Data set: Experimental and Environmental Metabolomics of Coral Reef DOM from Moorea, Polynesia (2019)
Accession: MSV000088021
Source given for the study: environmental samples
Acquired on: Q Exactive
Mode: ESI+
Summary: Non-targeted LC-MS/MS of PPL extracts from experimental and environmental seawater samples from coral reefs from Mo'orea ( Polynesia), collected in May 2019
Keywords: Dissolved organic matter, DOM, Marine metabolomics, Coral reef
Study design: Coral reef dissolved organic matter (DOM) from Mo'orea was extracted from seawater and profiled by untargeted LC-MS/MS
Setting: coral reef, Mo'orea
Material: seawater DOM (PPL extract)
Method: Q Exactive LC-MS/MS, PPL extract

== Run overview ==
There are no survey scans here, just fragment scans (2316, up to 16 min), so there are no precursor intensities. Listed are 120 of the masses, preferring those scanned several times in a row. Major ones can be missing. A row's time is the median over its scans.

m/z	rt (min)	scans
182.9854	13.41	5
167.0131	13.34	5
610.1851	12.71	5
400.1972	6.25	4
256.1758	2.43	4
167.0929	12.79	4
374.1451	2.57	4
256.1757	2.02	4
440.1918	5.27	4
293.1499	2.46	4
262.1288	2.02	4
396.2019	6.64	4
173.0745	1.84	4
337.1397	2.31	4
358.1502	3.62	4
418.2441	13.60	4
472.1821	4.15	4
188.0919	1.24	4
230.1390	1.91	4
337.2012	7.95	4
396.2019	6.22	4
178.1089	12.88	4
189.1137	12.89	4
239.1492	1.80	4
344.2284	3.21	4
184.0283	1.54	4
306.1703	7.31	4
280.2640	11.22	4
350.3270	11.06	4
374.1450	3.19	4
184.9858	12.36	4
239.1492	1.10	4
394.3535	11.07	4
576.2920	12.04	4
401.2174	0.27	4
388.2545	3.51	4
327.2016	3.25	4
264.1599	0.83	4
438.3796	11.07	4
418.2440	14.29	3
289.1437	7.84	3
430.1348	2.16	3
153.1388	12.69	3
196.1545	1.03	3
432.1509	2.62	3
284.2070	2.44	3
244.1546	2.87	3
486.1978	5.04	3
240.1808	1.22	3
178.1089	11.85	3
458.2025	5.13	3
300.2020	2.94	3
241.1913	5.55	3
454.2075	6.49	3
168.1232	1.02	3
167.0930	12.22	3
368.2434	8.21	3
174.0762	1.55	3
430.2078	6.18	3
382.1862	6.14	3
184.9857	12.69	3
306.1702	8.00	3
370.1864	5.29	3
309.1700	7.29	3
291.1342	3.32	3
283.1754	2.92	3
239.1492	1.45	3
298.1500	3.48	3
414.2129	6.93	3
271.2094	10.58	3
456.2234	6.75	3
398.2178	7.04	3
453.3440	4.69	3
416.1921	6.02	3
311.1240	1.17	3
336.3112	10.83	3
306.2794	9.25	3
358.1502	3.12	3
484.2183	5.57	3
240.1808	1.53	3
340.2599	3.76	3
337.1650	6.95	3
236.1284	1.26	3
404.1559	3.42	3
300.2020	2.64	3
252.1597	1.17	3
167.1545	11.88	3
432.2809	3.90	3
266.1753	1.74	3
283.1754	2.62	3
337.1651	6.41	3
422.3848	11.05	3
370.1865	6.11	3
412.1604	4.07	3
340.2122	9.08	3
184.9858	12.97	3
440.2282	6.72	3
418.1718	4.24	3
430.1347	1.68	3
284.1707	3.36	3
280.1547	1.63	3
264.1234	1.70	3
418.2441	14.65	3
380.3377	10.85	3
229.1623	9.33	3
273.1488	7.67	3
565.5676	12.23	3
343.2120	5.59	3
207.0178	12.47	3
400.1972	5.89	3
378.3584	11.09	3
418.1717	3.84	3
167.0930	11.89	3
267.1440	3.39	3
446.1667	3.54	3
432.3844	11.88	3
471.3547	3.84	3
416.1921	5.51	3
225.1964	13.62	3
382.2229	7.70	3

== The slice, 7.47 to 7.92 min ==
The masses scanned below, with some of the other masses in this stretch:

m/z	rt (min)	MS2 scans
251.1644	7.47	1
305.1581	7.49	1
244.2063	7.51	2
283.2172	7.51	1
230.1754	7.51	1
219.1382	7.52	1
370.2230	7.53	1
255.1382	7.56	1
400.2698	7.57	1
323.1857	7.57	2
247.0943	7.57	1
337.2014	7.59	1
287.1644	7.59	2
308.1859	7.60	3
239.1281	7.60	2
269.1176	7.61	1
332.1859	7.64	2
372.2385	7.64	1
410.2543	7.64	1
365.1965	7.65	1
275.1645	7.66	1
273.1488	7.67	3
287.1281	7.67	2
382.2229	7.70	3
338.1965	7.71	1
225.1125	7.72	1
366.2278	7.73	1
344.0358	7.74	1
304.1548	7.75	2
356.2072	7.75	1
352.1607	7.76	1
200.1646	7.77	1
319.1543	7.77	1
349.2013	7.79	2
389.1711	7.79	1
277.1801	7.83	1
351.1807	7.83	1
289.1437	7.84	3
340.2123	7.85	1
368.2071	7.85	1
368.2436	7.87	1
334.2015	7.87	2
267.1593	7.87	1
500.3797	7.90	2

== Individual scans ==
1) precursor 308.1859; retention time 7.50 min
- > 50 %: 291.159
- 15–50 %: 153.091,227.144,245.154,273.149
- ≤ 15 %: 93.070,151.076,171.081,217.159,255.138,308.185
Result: Ion C17H26NO4+, likely [M+NH4]+ of C17H22O4; structure open. (p = 0.99).
Peak formulas, by exact mass:
  93.070 = C7H9+
  151.076 = C9H11O2+ (C8H15NO2 lost)
  153.091 = C9H13O2+ (C8H13NO2 lost)
  217.159 = C15H21O+ (C2H5NO3 lost)
  227.144 = C16H19O+
  245.154 = C16H21O2+ (CH5NO2 lost)
  255.138 = C17H19O2+ (2 H2O + NH3 lost)
  273.149 = C17H21O3+ (H2O + NH3 lost)
  291.159 = C17H23O4+ (NH3 lost)
  308.185 = precursor

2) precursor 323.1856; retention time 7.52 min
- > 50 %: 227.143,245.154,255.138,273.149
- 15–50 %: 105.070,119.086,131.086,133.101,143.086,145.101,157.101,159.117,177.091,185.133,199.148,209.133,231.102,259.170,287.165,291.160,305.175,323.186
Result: Ion C18H27O5+, likely [M+H]+ of C18H26O5; structure open. (p = 0.89).
Peak formulas, by exact mass:
  105.070 = C8H9+
  119.086 = C9H11+
  131.086 = C10H11+ (C8H16O5 lost)
  133.101 = C10H13+ (C8H14O5 lost)
  143.086 = C11H11+ (C7H16O5 lost)
  145.101 = C11H13+ (C7H14O5 lost)
  157.101 = C12H13+ (C6H14O5 lost)
  159.117 = C12H15+ (C6H12O5 lost)
  177.091 = C11H13O2+ (C7H14O3 lost)
  185.133 = C14H17+ (C4H10O5 lost)
  199.148 = C15H19+ (C3H8O5 lost)
  209.133 = C16H17+
  227.143 = C16H19O+
  245.154 = C16H21O2+ (C2H6O3 lost)
  255.138 = C17H19O2+
  259.170 = C17H23O2+ (CH2O2 + H2O lost)
  273.149 = C17H21O3+
  287.165 = C18H23O3+ (2 H2O lost)
  291.160 = C17H23O4+ (CH4O lost)
  305.175 = C18H25O4+ (H2O lost)
  323.186 = precursor

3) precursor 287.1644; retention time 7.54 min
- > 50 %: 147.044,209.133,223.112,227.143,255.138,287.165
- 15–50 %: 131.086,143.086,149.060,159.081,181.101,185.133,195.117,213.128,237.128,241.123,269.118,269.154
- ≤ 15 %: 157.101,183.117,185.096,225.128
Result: Ion formula C18H23O3+; adduct and structure open. (p = 1.00).
Peak formulas, by exact mass:
  131.086 = C10H11+ (C8H12O3 lost)
  143.086 = C11H11+ (C7H12O3 lost)
  147.044 = C9H7O2+ (C9H16O lost)
  149.060 = C9H9O2+ (C9H14O lost)
  157.101 = C12H13+ (C6H10O3 lost)
  159.081 = C11H11O+ (C7H12O2 lost)
  181.101 = C14H13+ (C4H10O3 lost)
  183.117 = C14H15+ (C4H8O3 lost)
  185.096 = C13H13O+ (C5H10O2 lost)
  185.133 = C14H17+ (C4H6O3 lost)
  195.117 = C15H15+ (C3H8O3 lost)
  209.133 = C16H17+ (C2H6O3 lost)
  213.128 = C15H17O+ (C3H6O2 lost)
  223.112 = C16H15O+
  225.128 = C16H17O+ (C2H6O2 lost)
  227.143 = C16H19O+ (C2H4O2 lost)
  237.128 = C17H17O+
  241.123 = C16H17O2+ (C2H6O lost)
  255.138 = C17H19O2+ (CH4O lost)
  269.154 = C18H21O2+ (H2O lost)
  287.165 = precursor

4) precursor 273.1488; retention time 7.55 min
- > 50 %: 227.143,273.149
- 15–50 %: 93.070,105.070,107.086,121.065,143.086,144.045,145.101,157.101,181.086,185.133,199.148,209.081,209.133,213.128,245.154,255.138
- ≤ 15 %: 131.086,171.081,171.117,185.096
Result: Ion formula C17H21O3+; adduct and structure open. (p = 1.00).
Peak formulas, by exact mass:
  93.070 = C7H9+ (C10H12O3 lost)
  105.070 = C8H9+ (C9H12O3 lost)
  107.086 = C8H11+ (C9H10O3 lost)
  121.065 = C8H9O+ (C9H12O2 lost)
  131.086 = C10H11+ (C7H10O3 lost)
  143.086 = C11H11+ (C6H10O3 lost)
  145.101 = C11H13+ (C6H8O3 lost)
  157.101 = C12H13+ (C5H8O3 lost)
  171.081 = C12H11O+ (C5H10O2 lost)
  171.117 = C13H15+ (C4H6O3 lost)
  181.086 = C10H13O3+ (C7H8 lost)
  185.096 = C13H13O+ (C4H8O2 lost)
  185.133 = C14H17+ (C3H4O3 lost)
  199.148 = C15H19+ (C2H2O3 lost)
  209.133 = C16H17+ (CH2O2 + H2O lost)
  213.128 = C15H17O+ (C2H4O2 lost)
  227.143 = C16H19O+ (CH2O2 lost)
  245.154 = C16H21O2+ (CO lost)
  255.138 = C17H19O2+ (H2O lost)
  273.149 = precursor

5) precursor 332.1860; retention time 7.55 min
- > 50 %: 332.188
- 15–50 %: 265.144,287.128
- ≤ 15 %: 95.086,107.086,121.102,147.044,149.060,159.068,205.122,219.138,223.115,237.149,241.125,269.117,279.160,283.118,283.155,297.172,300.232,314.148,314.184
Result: Ion formula probably C19H26NO4+. (p = 0.75).
Peak formulas, by exact mass:
  95.086 = C7H11+
  107.086 = C8H11+
  121.102 = C9H13+
  147.044 = C9H7O2+ (C10H19NO2 lost)
  149.060 = C9H9O2+ (C10H17NO2 lost)
  159.068 = C10H9NO+•
  205.122 = C13H17O2+ (C6H9NO2 lost)
  219.138 = C14H19O2+ (C5H7NO2 lost)
  237.149 = C14H21O3+ (C5H5NO lost)
  265.144 = C15H21O4+ (C4H5N lost)
  269.117 = C17H17O3+
  279.160 = C16H23O4+ (C3H3N lost)
  287.128 = C17H19O4+ (C2H7N lost)
  297.172 = C19H23NO2+•
  332.188 = precursor

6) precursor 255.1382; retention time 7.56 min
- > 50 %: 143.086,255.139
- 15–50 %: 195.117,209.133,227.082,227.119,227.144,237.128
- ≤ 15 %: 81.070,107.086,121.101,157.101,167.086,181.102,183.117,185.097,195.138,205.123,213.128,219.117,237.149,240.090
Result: Ion formula C17H19O2+; adduct and structure open. (p = 1.00).
Peak formulas, by exact mass:
  81.070 = C6H9+ (C11H10O2 lost)
  107.086 = C8H11+ (C9H8O2 lost)
  121.101 = C9H13+ (C8H6O2 lost)
  143.086 = C11H11+ (C6H8O2 lost)
  157.101 = C12H13+ (C5H6O2 lost)
  167.086 = C13H11+ (C4H8O2 lost)
  181.102 = C14H13+ (C3H6O2 lost)
  183.117 = C14H15+ (C3H4O2 lost)
  185.097 = C13H13O+ (C4H6O lost)
  195.117 = C15H15+ (C2H4O2 lost)
  205.123 = C13H17O2+ (C4H2 lost)
  209.133 = C16H17+ (CH2O2 lost)
  213.128 = C15H17O+ (C2H2O lost)
  219.117 = C17H15+ (2 H2O lost)
  227.144 = C16H19O+ (CO lost)
  237.128 = C17H17O+ (H2O lost)
  255.139 = precursor

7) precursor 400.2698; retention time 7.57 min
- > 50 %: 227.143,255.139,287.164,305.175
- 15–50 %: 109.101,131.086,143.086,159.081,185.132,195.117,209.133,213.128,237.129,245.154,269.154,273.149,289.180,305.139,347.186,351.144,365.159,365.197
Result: Ion C21H38NO6+, likely [M+NH4]+ of C21H34O6; structure open. (p = 0.96).
Peak formulas, by exact mass:
  109.101 = C8H13+
  131.086 = C10H11+
  143.086 = C11H11+
  159.081 = C11H11O+
  185.132 = C14H17+
  195.117 = C15H15+
  209.133 = C16H17+
  213.128 = C15H17O+
  269.154 = C18H21O2+
  287.164 = C18H23O3+
  289.180 = C18H25O3+
  305.175 = C18H25O4+

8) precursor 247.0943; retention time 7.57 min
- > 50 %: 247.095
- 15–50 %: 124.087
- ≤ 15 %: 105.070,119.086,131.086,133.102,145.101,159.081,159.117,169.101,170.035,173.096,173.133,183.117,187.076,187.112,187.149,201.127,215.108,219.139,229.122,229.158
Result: Ion C12H16NaO4+, likely [M+Na]+ of C12H16O4; structure open.

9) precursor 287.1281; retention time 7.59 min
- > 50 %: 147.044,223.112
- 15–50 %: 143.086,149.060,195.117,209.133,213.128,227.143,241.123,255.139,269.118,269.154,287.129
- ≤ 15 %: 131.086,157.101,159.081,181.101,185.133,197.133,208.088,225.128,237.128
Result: Ion formula C17H19O4+; adduct and structure open. (p = 1.00).
Peak formulas, by exact mass:
  131.086 = C10H11+ (C7H8O4 lost)
  143.086 = C11H11+ (C6H8O4 lost)
  147.044 = C9H7O2+ (C8H12O2 lost)
  149.060 = C9H9O2+ (C8H10O2 lost)
  157.101 = C12H13+ (C5H6O4 lost)
  159.081 = C11H11O+ (C6H8O3 lost)
  181.101 = C14H13+ (C3H6O4 lost)
  185.133 = C14H17+ (C3H2O4 lost)
  195.117 = C15H15+ (C2H4O4 lost)
  197.133 = C15H17+ (C2H2O4 lost)
  208.088 = C15H12O+•
  209.133 = C16H17+ (CH2O4 lost)
  213.128 = C15H17O+ (C2H2O3 lost)
  223.112 = C16H15O+ (CH2O2 + H2O lost)
  225.128 = C16H17O+ (CH2O3 lost)
  241.123 = C16H17O2+ (CH2O2 lost)
  269.118 = C17H17O3+ (H2O lost)
  287.129 = precursor

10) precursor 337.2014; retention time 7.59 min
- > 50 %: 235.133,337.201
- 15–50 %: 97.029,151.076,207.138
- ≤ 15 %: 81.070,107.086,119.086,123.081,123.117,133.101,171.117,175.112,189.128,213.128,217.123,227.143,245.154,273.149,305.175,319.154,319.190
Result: Ion formula C19H29O5+; adduct and structure open. (p = 1.00).
Peak formulas, by exact mass:
  81.070 = C6H9+
  97.029 = C5H5O2+
  107.086 = C8H11+
  119.086 = C9H11+
  123.081 = C8H11O+
  123.117 = C9H15+
  133.101 = C10H13+
  151.076 = C9H11O2+ (C10H18O3 lost)
  171.117 = C13H15+ (C6H14O5 lost)
  175.112 = C12H15O+ (C7H14O4 lost)
  189.128 = C13H17O+ (C6H12O4 lost)
  207.138 = C13H19O2+ (C6H10O3 lost)
  217.123 = C14H17O2+ (C5H12O3 lost)
  227.143 = C16H19O+
  235.133 = C14H19O3+ (C5H10O2 lost)
  245.154 = C16H21O2+ (C3H8O3 lost)
  273.149 = C17H21O3+
  305.175 = C18H25O4+ (CH4O lost)
  319.190 = C19H27O4+ (H2O lost)
  337.201 = precursor

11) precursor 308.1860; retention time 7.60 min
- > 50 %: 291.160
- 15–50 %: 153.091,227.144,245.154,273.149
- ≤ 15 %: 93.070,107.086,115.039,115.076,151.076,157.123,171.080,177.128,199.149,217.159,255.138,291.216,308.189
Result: Ion C17H26NO4+, likely [M+NH4]+ of C17H22O4; structure open. (p = 0.97).
Peak formulas, by exact mass:
  93.070 = C7H9+
  107.086 = C8H11+
  115.039 = C5H7O3+ (C12H19NO lost)
  115.076 = C6H11O2+ (C11H15NO2 lost)
  151.076 = C9H11O2+ (C8H15NO2 lost)
  153.091 = C9H13O2+ (C8H13NO2 lost)
  157.123 = C9H17O2+ (C8H9NO2 lost)
  177.128 = C12H17O+ (C5H9NO3 lost)
  199.149 = C15H19+ (C2H7NO4 lost)
  217.159 = C15H21O+ (C2H5NO3 lost)
  227.144 = C16H19O+
  245.154 = C16H21O2+ (CH5NO2 lost)
  255.138 = C17H19O2+ (2 H2O + NH3 lost)
  273.149 = C17H21O3+ (H2O + NH3 lost)
  291.160 = C17H23O4+ (NH3 lost)
  308.189 = precursor

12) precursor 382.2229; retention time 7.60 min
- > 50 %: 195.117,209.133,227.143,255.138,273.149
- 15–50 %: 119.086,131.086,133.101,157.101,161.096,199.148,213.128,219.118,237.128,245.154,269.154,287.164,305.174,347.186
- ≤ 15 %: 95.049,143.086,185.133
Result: Ion C20H32NO6+, likely [M+NH4]+ of C20H28O6; structure open. (p = 0.99).
Peak formulas, by exact mass:
  95.049 = C6H7O+
  119.086 = C9H11+
  131.086 = C10H11+
  133.101 = C10H13+
  143.086 = C11H11+
  157.101 = C12H13+
  161.096 = C11H13O+
  185.133 = C14H17+ (C6H15NO6 lost)
  195.117 = C15H15+
  199.148 = C15H19+ (C5H13NO6 lost)
  209.133 = C16H17+
  219.118 = C17H15+
  237.128 = C17H17O+
  245.154 = C16H21O2+ (C4H11NO4 lost)
  255.138 = C17H19O2+
  269.154 = C18H21O2+
  273.149 = C17H21O3+
  287.164 = C18H23O3+
  305.174 = C18H25O4+ (C2H7NO2 lost)
  347.186 = C20H27O5+ (H2O + NH3 lost)

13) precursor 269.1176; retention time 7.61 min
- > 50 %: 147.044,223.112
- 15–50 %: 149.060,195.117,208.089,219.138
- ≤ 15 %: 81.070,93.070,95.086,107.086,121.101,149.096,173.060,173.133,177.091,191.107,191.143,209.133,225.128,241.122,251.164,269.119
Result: Ion formula C17H17O3+; adduct and structure open. (p = 1.00).
Peak formulas, by exact mass:
  81.070 = C6H9+ (C11H8O3 lost)
  93.070 = C7H9+ (C10H8O3 lost)
  95.086 = C7H11+ (C10H6O3 lost)
  107.086 = C8H11+ (C9H6O3 lost)
  121.101 = C9H13+ (C8H4O3 lost)
  147.044 = C9H7O2+ (C8H10O lost)
  149.060 = C9H9O2+ (C8H8O lost)
  149.096 = C10H13O+ (C7H4O2 lost)
  173.060 = C11H9O2+ (C6H8O lost)
  177.091 = C11H13O2+ (C6H4O lost)
  195.117 = C15H15+ (C2H2O3 lost)
  208.089 = C15H12O+•
  223.112 = C16H15O+ (CH2O2 lost)
  225.128 = C16H17O+ (CO2 lost)
  241.122 = C16H17O2+ (CO lost)
  269.119 = precursor

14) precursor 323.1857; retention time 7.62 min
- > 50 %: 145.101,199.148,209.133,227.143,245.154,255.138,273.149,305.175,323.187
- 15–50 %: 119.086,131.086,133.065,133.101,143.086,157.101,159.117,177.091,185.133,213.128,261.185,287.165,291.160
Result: Ion formula C18H27O5+; adduct and structure open. (p = 1.00).
Peak formulas, by exact mass:
  119.086 = C9H11+
  131.086 = C10H11+ (C8H16O5 lost)
  133.065 = C9H9O+ (C9H18O4 lost)
  133.101 = C10H13+ (C8H14O5 lost)
  143.086 = C11H11+ (C7H16O5 lost)
  145.101 = C11H13+ (C7H14O5 lost)
  157.101 = C12H13+ (C6H14O5 lost)
  159.117 = C12H15+ (C6H12O5 lost)
  177.091 = C11H13O2+ (C7H14O3 lost)
  185.133 = C14H17+ (C4H10O5 lost)
  199.148 = C15H19+ (C3H8O5 lost)
  209.133 = C16H17+
  213.128 = C15H17O+
  227.143 = C16H19O+
  245.154 = C16H21O2+ (C2H6O3 lost)
  255.138 = C17H19O2+
  261.185 = C17H25O2+ (CH2O3 lost)
  273.149 = C17H21O3+
  287.165 = C18H23O3+ (2 H2O lost)
  291.160 = C17H23O4+ (CH4O lost)
  305.175 = C18H25O4+ (H2O lost)
  323.187 = precursor

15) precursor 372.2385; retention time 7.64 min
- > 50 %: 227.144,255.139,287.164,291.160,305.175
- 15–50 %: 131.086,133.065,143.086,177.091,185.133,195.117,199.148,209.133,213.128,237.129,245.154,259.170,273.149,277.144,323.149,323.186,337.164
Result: Ion C19H34NO6+, likely [M+NH4]+ of C19H30O6; structure open. (p = 0.94).
Peak formulas, by exact mass:
  131.086 = C10H11+
  133.065 = C9H9O+
  143.086 = C11H11+
  177.091 = C11H13O2+
  185.133 = C14H17+
  195.117 = C15H15+
  199.148 = C15H19+
  209.133 = C16H17+
  227.144 = C16H19O+
  245.154 = C16H21O2+
  255.139 = C17H19O2+
  259.170 = C17H23O2+
  273.149 = C17H21O3+
  277.144 = C16H21O4+
  287.164 = C18H23O3+
  291.160 = C17H23O4+
  305.175 = C18H25O4+
  323.186 = C18H27O5+

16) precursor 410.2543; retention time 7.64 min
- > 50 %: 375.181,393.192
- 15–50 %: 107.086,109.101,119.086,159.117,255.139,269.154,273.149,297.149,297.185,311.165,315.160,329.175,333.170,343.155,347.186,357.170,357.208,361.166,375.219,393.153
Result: Ion C22H36NO6+, likely [M+NH4]+ of C22H32O6; structure open. (p = 0.90).
Peak formulas, by exact mass:
  107.086 = C8H11+
  109.101 = C8H13+
  119.086 = C9H11+
  159.117 = C12H15+
  297.149 = C19H21O3+
  297.185 = C20H25O2+
  311.165 = C20H23O3+
  315.160 = C19H23O4+
  329.175 = C20H25O4+
  333.170 = C19H25O5+
  347.186 = C20H27O5+
  357.208 = C22H29O4+ (2 H2O + NH3 lost)

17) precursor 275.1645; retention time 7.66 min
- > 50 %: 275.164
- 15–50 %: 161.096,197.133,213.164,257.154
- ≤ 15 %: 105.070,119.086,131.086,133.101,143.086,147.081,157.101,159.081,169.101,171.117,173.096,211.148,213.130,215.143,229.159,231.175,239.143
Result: Ion formula C17H23O3+; adduct and structure open. (p = 1.00).
Peak formulas, by exact mass:
  105.070 = C8H9+ (C9H14O3 lost)
  119.086 = C9H11+ (C8H12O3 lost)
  131.086 = C10H11+ (C7H12O3 lost)
  133.101 = C10H13+ (C7H10O3 lost)
  143.086 = C11H11+ (C6H12O3 lost)
  147.081 = C10H11O+ (C7H12O2 lost)
  157.101 = C12H13+ (C5H10O3 lost)
  159.081 = C11H11O+ (C6H12O2 lost)
  161.096 = C11H13O+ (C6H10O2 lost)
  169.101 = C13H13+ (C4H10O3 lost)
  171.117 = C13H15+ (C4H8O3 lost)
  173.096 = C12H13O+ (C5H10O2 lost)
  197.133 = C15H17+ (C2H6O3 lost)
  211.148 = C16H19+ (CH2O2 + H2O lost)
  213.164 = C16H21+ (CH2O3 lost)
  215.143 = C15H19O+ (C2H4O2 lost)
  229.159 = C16H21O+ (CH2O2 lost)
  231.175 = C16H23O+ (CO2 lost)
  239.143 = C17H19O+ (2 H2O lost)
  257.154 = C17H21O2+ (H2O lost)
  275.164 = precursor

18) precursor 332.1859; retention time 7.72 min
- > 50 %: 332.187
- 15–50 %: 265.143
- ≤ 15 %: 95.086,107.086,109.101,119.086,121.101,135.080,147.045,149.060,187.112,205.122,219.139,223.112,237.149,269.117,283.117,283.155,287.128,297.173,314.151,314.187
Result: Ion formula probably C19H26NO4+. (p = 0.75).
Peak formulas, by exact mass:
  95.086 = C7H11+
  107.086 = C8H11+
  109.101 = C8H13+
  119.086 = C9H11+
  121.101 = C9H13+
  135.080 = C9H11O+ (C10H15NO3 lost)
  147.045 = C9H7O2+ (C10H19NO2 lost)
  149.060 = C9H9O2+ (C10H17NO2 lost)
  187.112 = C13H15O+ (C6H11NO3 lost)
  205.122 = C13H17O2+ (C6H9NO2 lost)
  219.139 = C14H19O2+ (C5H7NO2 lost)
  223.112 = C16H15O+
  237.149 = C14H21O3+ (C5H5NO lost)
  265.143 = C15H21O4+ (C4H5N lost)
  287.128 = C17H19O4+ (C2H7N lost)
  297.173 = C19H23NO2+•
  332.187 = precursor

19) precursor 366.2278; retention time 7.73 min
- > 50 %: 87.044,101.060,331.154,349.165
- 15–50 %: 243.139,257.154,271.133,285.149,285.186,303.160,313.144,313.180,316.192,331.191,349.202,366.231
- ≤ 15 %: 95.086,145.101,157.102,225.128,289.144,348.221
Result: Ion formula C20H32NO5+; adduct and structure open. (p = 1.00).
Peak formulas, by exact mass:
  87.044 = C4H7O2+
  95.086 = C7H11+
  101.060 = C5H9O2+
  145.101 = C11H13+
  157.102 = C12H13+
  257.154 = C17H21O2+
  271.133 = C17H19O3+
  285.149 = C18H21O3+
  285.186 = C19H25O2+
  289.144 = C17H21O4+
  303.160 = C18H23O4+
  313.180 = C20H25O3+ (2 H2O + NH3 lost)
  316.192 = C19H26NO3+
  331.191 = C20H27O4+ (H2O + NH3 lost)
  349.202 = C20H29O5+ (NH3 lost)
  366.231 = precursor

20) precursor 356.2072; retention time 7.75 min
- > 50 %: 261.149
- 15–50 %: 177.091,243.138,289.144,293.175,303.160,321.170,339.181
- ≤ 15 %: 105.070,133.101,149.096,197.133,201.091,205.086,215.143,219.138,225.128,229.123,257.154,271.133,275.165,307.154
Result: Ion C18H30NO6+, likely [M+NH4]+ of C18H26O6; structure open. (p = 0.98).
Peak formulas, by exact mass:
  105.070 = C8H9+
  133.101 = C10H13+
  149.096 = C10H13O+
  177.091 = C11H13O2+ (C7H17NO4 lost)
  197.133 = C15H17+
  215.143 = C15H19O+
  219.138 = C14H19O2+ (C4H11NO4 lost)
  225.128 = C16H17O+
  229.123 = C15H17O2+
  243.138 = C16H19O2+
  257.154 = C17H21O2+
  261.149 = C16H21O3+
  271.133 = C17H19O3+
  275.165 = C17H23O3+
  289.144 = C17H21O4+
  293.175 = C17H25O4+ (CH5NO2 lost)
  303.160 = C18H23O4+ (2 H2O + NH3 lost)
  307.154 = C17H23O5+
  321.170 = C18H25O5+ (H2O + NH3 lost)
  339.181 = C18H27O6+ (NH3 lost)

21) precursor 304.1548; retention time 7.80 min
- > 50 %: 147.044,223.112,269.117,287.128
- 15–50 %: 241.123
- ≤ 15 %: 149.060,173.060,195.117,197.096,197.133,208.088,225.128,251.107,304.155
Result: Ion C17H22NO4+, likely [M+NH4]+ of C17H18O4; structure open. (p = 0.96).
Peak formulas, by exact mass:
  147.044 = C9H7O2+ (C8H15NO2 lost)
  149.060 = C9H9O2+ (C8H13NO2 lost)
  173.060 = C11H9O2+ (C6H13NO2 lost)
  195.117 = C15H15+ (C2H7NO4 lost)
  197.096 = C14H13O+ (C3H9NO3 lost)
  197.133 = C15H17+ (C2H5NO4 lost)
  223.112 = C16H15O+
  225.128 = C16H17O+ (CH5NO3 lost)
  241.123 = C16H17O2+ (CH5NO2 lost)
  251.107 = C17H15O2+ (2 H2O + NH3 lost)
  269.117 = C17H17O3+ (H2O + NH3 lost)
  287.128 = C17H19O4+ (NH3 lost)
  304.155 = precursor

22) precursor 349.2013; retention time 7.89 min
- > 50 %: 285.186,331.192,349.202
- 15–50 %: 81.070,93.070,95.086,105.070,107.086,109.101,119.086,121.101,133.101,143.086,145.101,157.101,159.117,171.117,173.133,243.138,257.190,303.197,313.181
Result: Ion C20H29O5+, likely [M+H]+ of C20H28O5; structure open. (p = 0.89).
Peak formulas, by exact mass:
  81.070 = C6H9+
  93.070 = C7H9+
  95.086 = C7H11+
  105.070 = C8H9+
  107.086 = C8H11+
  109.101 = C8H13+
  119.086 = C9H11+
  121.101 = C9H13+
  133.101 = C10H13+
  143.086 = C11H11+
  145.101 = C11H13+
  157.101 = C12H13+ (C8H16O5 lost)
  159.117 = C12H15+ (C8H14O5 lost)
  171.117 = C13H15+ (C7H14O5 lost)
  173.133 = C13H17+ (C7H12O5 lost)
  243.138 = C16H19O2+ (C4H10O3 lost)
  257.190 = C18H25O+ (C2H4O4 lost)
  285.186 = C19H25O2+ (CH2O2 + H2O lost)
  313.181 = C20H25O3+ (2 H2O lost)
  349.202 = precursor

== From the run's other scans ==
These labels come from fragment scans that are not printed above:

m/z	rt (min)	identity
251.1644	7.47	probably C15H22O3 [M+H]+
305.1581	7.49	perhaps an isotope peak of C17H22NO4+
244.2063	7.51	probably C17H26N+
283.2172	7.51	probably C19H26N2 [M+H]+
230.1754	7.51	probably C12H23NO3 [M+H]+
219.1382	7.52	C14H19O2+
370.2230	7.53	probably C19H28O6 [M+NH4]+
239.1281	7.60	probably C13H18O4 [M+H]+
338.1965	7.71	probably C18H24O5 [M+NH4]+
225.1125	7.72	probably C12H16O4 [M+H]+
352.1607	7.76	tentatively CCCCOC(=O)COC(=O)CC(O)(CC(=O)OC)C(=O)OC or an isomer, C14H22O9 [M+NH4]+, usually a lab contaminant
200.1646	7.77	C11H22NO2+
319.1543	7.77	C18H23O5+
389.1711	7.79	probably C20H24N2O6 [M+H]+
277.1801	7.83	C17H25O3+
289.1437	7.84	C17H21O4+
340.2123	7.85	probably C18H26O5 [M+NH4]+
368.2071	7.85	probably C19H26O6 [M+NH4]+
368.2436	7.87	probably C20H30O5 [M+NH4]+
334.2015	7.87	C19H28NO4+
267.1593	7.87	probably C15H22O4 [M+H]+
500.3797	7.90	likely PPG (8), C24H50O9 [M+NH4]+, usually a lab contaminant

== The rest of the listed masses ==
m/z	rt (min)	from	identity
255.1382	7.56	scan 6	C17H19O2+
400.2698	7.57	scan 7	probably C21H34O6 [M+NH4]+
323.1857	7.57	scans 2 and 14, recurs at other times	probably C18H26O5 [M+H]+ (perhaps background, or a peak's tail)
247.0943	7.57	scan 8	probably C12H16O4 [M+Na]+
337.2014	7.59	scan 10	C19H29O5+
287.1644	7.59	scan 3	C18H23O3+
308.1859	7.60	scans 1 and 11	probably C17H22O4 [M+NH4]+
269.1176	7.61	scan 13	C17H17O3+
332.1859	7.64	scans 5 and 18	tentatively C19H26NO4+
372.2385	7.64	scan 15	probably C19H30O6 [M+NH4]+
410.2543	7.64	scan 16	probably C22H32O6 [M+NH4]+
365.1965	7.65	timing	probably [M+H]+ of the molecule that gives 382.2229 (C20H28O6)
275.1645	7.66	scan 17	C17H23O3+
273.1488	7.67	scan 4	C17H21O3+
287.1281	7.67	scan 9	C17H19O4+
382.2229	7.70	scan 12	probably C20H28O6 [M+NH4]+
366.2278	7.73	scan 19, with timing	probably [M+NH4]+ of the molecule that gives 349.2013 (C20H28O5)
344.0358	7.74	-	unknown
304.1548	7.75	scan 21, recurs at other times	probably C17H18O4 [M+NH4]+ (perhaps background, or a peak's tail)
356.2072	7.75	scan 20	probably C18H26O6 [M+NH4]+
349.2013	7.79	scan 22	probably C20H28O5 [M+H]+
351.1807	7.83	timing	probably [M+H]+ of the molecule that gives 368.2071 (C19H26O6)

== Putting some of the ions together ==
- At 7.70 min, 2 masses probably come from one molecule, C20H28O6: 382.2229 [M+NH4]+ and 365.1965 [M+H]+.
- At 7.79 min, 2 masses probably come from one molecule, C20H28O5: 349.2013 [M+H]+ and 366.2278 [M+NH4]+.
- At 7.85 min, 2 masses probably come from one molecule, C19H26O6: 368.2071 [M+NH4]+ and 351.1807 [M+H]+.